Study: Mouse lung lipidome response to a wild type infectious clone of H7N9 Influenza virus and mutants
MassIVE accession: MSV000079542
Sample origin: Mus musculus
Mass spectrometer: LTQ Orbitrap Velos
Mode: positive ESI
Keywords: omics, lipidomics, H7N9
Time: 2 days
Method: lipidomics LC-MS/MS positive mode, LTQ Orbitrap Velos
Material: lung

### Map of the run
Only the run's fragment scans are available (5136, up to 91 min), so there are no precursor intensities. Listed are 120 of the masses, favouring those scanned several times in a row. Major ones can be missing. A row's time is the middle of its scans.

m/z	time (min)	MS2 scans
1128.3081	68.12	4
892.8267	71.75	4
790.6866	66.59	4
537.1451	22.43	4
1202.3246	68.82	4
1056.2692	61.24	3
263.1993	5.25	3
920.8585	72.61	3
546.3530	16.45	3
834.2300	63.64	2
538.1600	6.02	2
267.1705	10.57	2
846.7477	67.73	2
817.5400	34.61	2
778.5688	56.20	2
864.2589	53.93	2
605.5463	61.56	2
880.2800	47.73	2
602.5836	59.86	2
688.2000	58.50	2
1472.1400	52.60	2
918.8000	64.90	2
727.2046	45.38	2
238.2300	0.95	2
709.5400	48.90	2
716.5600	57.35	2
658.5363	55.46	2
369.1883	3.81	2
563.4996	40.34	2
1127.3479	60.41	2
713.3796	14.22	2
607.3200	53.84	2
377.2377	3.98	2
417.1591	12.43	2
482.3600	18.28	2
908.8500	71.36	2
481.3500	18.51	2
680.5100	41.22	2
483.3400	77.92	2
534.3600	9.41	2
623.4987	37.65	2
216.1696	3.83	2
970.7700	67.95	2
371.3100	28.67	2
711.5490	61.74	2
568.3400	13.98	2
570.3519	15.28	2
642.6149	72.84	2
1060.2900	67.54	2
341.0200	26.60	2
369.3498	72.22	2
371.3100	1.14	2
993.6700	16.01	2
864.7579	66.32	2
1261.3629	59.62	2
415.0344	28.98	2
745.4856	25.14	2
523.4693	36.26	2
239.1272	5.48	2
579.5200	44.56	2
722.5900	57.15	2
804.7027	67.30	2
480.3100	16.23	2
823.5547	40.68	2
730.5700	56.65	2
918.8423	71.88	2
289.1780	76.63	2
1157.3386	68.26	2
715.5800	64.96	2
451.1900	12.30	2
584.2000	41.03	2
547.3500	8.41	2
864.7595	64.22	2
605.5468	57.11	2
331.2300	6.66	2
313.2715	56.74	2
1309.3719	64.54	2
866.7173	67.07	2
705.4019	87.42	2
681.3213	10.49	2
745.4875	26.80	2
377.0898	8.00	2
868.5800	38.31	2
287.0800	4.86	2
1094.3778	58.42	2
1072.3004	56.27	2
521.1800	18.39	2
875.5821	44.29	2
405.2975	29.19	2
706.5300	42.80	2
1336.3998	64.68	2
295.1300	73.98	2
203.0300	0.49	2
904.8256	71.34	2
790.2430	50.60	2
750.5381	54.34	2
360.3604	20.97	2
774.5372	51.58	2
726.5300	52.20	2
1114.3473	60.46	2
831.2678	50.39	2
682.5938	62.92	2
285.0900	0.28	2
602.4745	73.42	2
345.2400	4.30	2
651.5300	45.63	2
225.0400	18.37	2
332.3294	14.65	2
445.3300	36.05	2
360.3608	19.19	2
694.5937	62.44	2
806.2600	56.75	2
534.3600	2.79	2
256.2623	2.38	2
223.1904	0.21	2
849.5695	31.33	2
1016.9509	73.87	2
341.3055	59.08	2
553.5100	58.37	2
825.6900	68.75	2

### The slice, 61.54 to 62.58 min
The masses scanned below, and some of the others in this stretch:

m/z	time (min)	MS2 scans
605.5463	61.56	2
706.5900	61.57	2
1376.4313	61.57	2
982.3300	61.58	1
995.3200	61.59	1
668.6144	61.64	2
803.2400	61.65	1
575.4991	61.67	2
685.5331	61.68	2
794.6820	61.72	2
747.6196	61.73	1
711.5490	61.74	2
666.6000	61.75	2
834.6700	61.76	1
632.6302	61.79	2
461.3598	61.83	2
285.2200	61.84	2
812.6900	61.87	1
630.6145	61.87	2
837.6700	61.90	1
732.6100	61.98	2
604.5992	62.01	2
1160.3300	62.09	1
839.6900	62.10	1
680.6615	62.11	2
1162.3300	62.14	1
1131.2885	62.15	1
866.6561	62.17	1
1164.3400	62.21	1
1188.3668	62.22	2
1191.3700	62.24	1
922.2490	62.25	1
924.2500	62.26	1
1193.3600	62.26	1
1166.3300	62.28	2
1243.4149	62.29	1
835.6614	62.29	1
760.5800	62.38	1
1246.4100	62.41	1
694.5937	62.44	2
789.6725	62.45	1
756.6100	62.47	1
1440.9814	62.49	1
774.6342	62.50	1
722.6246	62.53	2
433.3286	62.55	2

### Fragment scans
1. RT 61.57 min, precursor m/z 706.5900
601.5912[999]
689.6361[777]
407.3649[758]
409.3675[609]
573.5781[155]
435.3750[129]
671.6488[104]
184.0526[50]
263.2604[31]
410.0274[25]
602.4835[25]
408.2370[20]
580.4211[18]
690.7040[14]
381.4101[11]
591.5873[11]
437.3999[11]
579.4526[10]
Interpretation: The ion is C43H80NO6+. This scan alone may not settle the call.

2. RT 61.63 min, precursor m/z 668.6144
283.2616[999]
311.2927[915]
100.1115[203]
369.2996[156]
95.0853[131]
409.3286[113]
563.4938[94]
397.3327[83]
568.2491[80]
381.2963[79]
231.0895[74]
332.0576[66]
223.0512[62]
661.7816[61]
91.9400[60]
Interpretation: Ion formula probably C41H82NO5+. Confidence 0.85.
Fragment ions: 369.2996 C22H41O4+; 311.2927 C20H39O2+; 283.2616 C18H35O2+; 95.0853 C7H11+

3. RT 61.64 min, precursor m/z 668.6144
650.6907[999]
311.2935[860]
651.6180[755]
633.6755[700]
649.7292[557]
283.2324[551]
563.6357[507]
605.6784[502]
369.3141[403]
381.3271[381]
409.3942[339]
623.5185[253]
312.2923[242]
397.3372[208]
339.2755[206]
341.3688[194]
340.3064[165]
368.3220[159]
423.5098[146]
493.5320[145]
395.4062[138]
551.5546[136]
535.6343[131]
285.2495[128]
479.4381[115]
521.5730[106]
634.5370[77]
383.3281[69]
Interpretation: Ion formula probably C41H82NO5+.

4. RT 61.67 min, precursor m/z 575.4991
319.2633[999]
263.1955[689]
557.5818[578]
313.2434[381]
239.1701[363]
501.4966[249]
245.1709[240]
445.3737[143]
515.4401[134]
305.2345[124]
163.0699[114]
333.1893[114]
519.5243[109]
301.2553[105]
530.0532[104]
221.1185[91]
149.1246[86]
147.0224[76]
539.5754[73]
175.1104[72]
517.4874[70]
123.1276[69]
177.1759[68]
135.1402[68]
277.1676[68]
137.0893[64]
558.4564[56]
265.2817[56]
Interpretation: Ion formula probably C37H67O4+. Some main peaks are unassigned, so the spectrum may be mixed.

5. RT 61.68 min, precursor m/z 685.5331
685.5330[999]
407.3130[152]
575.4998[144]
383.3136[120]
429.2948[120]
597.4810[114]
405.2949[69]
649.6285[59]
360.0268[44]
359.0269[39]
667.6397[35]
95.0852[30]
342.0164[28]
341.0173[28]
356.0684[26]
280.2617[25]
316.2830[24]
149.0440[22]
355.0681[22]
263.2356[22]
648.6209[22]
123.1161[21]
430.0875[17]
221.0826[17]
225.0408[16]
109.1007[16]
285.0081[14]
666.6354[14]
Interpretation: Likely formula C41H74O6 ([M+Na]+, ion C41H74NaO6+). Confidence 0.95. Likely class: Glycerolipids.
Fragment ions: 685.5330 C41H74NaO6+ precursor; 597.4810 C37H66NaO4+; 429.2948 C25H42NaO4+; 405.2949 C23H42NaO4+; 383.3136 C23H43O4+; 263.2356 C18H31O+; 149.0440 C5H9O5+; 123.1161 C9H15+; 109.1007 C8H13+; 95.0852 C7H11+

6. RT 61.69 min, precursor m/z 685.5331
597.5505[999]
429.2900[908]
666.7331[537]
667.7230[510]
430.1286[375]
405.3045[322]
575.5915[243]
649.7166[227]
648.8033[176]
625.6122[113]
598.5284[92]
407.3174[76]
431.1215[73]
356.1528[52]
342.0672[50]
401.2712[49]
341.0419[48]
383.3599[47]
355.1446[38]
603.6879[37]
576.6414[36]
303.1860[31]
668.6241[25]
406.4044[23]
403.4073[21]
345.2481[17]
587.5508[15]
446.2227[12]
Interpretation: The ion is C41H74NaO6+. This scan alone may not settle the call. Some main peaks are unassigned, so the spectrum may be mixed.

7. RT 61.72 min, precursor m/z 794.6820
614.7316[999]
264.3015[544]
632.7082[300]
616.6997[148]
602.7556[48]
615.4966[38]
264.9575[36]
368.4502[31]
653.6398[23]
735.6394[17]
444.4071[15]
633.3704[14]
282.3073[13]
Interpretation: The ion is C48H92NO7+. This scan alone may not settle the call. Some main peaks are unassigned, so the spectrum may be mixed.

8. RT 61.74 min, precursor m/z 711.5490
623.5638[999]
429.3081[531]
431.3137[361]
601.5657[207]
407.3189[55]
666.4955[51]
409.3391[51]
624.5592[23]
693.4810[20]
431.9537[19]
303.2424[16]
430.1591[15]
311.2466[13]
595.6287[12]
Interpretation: The ion is C43H76NaO6+. This scan alone may not settle the call.

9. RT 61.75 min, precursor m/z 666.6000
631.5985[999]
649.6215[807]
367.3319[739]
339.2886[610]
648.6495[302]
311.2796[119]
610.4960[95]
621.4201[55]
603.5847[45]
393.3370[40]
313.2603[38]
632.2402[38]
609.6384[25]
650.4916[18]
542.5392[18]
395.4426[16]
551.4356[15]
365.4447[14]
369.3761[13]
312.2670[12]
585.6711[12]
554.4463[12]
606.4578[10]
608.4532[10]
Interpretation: The ion is C41H80NO5+. Some main peaks are unassigned, so the spectrum may be mixed.

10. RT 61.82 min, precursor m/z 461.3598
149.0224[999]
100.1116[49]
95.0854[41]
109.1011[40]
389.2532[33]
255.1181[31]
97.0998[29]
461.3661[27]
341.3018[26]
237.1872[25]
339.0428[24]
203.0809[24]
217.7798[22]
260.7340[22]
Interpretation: Likely formula C29H48O4 ([M+H]+, ion C29H49O4+). Confidence 0.79.
Chance of each structure for C29H48O4 [M+H]+: 1-O-decyl 2-O-undecyl benzene-1,2-dicarboxylate, CCCCCCCCCCCOC(=O)c1ccccc1C(=O)OCCCCCCCCCC (0.20); 2-henicosoxycarbonylbenzoic acid, CCCCCCCCCCCCCCCCCCCCCOC(=O)c1ccccc1C(=O)O (0.07); something else (0.73)
Fragment ions: 149.0224 C8H5O3+; 109.1011 C8H13+; 95.0854 C7H11+

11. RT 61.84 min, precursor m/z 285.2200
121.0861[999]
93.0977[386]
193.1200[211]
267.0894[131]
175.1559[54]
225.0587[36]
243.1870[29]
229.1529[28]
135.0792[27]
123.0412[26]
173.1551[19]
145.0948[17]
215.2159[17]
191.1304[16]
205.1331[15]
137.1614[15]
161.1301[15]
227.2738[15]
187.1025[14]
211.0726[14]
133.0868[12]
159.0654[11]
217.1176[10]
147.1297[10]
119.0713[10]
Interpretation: The ion is C20H29O+. This scan alone may not settle the call. Some main peaks are unassigned, so the spectrum may be mixed.

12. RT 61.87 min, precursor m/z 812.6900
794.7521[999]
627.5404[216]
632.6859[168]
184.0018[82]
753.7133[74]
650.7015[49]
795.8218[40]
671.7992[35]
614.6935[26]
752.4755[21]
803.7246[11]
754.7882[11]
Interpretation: Ion formula probably C48H94NO8+. This scan alone may not settle the call. Some main peaks are unassigned, so the spectrum may be mixed.

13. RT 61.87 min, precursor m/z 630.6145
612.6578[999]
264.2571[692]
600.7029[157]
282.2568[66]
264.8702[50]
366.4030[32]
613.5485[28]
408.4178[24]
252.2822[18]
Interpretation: Ion formula probably C42H80NO2+. This scan alone may not settle the call. Some main peaks are unassigned, so the spectrum may be mixed.

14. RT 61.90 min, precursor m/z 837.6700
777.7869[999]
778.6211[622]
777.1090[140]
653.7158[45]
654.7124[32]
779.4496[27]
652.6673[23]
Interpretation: Ion formula probably C47H93N2NaO6P+. What was isolated is the M+2 isotope of that ion.

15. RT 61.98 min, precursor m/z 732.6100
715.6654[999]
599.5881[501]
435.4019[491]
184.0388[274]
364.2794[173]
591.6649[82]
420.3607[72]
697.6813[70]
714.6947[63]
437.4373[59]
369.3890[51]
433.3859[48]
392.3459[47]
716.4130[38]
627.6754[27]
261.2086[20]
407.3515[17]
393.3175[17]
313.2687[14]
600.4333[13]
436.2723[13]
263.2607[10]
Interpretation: The ion is C45H82NO6+. This scan alone may not settle the call.

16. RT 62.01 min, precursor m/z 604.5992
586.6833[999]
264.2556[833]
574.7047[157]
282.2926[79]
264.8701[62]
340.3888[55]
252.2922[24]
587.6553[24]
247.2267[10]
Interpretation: The ion is C40H78NO2+. This scan alone may not settle the call. Some main peaks are unassigned, so the spectrum may be mixed.

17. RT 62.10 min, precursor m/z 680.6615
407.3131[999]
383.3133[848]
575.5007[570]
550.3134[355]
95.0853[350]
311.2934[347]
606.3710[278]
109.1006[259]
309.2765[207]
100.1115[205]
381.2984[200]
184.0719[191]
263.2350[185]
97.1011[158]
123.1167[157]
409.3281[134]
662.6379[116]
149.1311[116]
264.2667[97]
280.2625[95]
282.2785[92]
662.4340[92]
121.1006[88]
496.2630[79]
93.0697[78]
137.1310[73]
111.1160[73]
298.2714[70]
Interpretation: Small ions: 149.1311 C11H17+, 123.1167 C9H15+, 121.1006 C9H13+, 111.1160 C8H15+, 109.1006 C8H13+, 100.1115 C6H14N+, 97.1011 C7H13+, 95.0853 C7H11+, 93.0697 C7H9+.

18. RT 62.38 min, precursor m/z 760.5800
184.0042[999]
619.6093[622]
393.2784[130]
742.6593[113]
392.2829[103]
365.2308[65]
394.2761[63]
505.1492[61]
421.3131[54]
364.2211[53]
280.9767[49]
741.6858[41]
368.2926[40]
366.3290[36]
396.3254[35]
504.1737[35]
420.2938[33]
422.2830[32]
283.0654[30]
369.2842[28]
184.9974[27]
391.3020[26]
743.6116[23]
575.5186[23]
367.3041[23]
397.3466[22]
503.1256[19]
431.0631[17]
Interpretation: Ion formula probably C42H83NO8P+. This scan alone may not settle the call.

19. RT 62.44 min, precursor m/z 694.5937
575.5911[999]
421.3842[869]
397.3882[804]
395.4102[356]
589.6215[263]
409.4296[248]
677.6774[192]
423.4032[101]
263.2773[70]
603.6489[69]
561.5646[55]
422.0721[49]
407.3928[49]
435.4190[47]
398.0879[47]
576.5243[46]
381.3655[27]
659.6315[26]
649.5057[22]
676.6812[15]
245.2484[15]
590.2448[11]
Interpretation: The ion is C42H80NO6+. This scan alone may not settle the call. Some main peaks are unassigned, so the spectrum may be mixed.

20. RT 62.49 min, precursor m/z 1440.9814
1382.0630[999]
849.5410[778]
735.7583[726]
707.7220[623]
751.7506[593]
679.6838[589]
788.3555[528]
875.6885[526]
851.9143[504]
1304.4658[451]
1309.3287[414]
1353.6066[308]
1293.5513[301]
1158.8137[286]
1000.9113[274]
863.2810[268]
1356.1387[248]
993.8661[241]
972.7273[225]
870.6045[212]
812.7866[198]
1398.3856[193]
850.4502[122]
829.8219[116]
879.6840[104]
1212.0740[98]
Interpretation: Ion formula probably C79H144NO17P2+. Some main peaks are unassigned, so the spectrum may be mixed.

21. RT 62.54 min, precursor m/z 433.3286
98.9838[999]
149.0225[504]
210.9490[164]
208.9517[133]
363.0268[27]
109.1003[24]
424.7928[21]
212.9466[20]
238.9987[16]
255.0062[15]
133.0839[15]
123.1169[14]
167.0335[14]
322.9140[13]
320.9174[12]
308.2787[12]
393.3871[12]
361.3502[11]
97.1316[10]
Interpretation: Ion formula probably C27H45O4+. Some main peaks are unassigned, so the spectrum may be mixed.

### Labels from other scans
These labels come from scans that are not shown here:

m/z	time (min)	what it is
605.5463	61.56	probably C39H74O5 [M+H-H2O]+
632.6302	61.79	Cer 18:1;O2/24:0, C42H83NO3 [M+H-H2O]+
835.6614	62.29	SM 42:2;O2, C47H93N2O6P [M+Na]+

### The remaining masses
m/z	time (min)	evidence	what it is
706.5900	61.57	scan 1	probably C43H80NO6+
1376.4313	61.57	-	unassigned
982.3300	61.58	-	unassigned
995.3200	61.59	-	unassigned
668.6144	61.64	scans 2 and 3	tentatively C41H82NO5+
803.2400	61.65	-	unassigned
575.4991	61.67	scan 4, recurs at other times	tentatively C37H67O4+ (the spectrum may be mixed) (perhaps background, or a peak's tail)
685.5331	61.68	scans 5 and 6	probably C41H74O6 [M+Na]+
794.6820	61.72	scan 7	probably C48H92NO7+ (the spectrum may be mixed)
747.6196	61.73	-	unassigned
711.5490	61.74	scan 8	probably C43H76NaO6+
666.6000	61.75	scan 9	probably C41H80NO5+ (the spectrum may be mixed)
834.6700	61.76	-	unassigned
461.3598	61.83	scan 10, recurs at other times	probably C29H48O4 [M+H]+ (perhaps background, or a peak's tail)
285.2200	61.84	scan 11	probably C20H29O+ (the spectrum may be mixed)
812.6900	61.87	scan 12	tentatively C48H94NO8+ (the spectrum may be mixed)
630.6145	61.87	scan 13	tentatively C42H80NO2+ (the spectrum may be mixed)
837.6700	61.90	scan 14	perhaps an isotope peak of C47H93N2NaO6P+
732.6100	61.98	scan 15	probably C45H82NO6+
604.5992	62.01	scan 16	probably C40H78NO2+ (the spectrum may be mixed)
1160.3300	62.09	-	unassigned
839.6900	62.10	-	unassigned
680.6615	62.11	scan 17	unassigned
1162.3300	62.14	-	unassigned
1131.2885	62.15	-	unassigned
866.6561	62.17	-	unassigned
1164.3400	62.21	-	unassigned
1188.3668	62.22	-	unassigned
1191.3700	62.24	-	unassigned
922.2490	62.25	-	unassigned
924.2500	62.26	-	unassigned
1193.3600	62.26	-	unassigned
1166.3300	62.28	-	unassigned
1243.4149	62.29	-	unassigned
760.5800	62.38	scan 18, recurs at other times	tentatively C42H83NO8P+ (perhaps background, or a peak's tail)
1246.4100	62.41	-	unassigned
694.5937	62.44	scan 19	probably C42H80NO6+ (the spectrum may be mixed)
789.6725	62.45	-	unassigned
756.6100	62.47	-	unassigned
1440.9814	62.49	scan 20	tentatively C79H144NO17P2+ (the spectrum may be mixed)
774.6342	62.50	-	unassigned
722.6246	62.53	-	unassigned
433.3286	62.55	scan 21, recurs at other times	tentatively C27H45O4+ (the spectrum may be mixed) (perhaps background, or a peak's tail)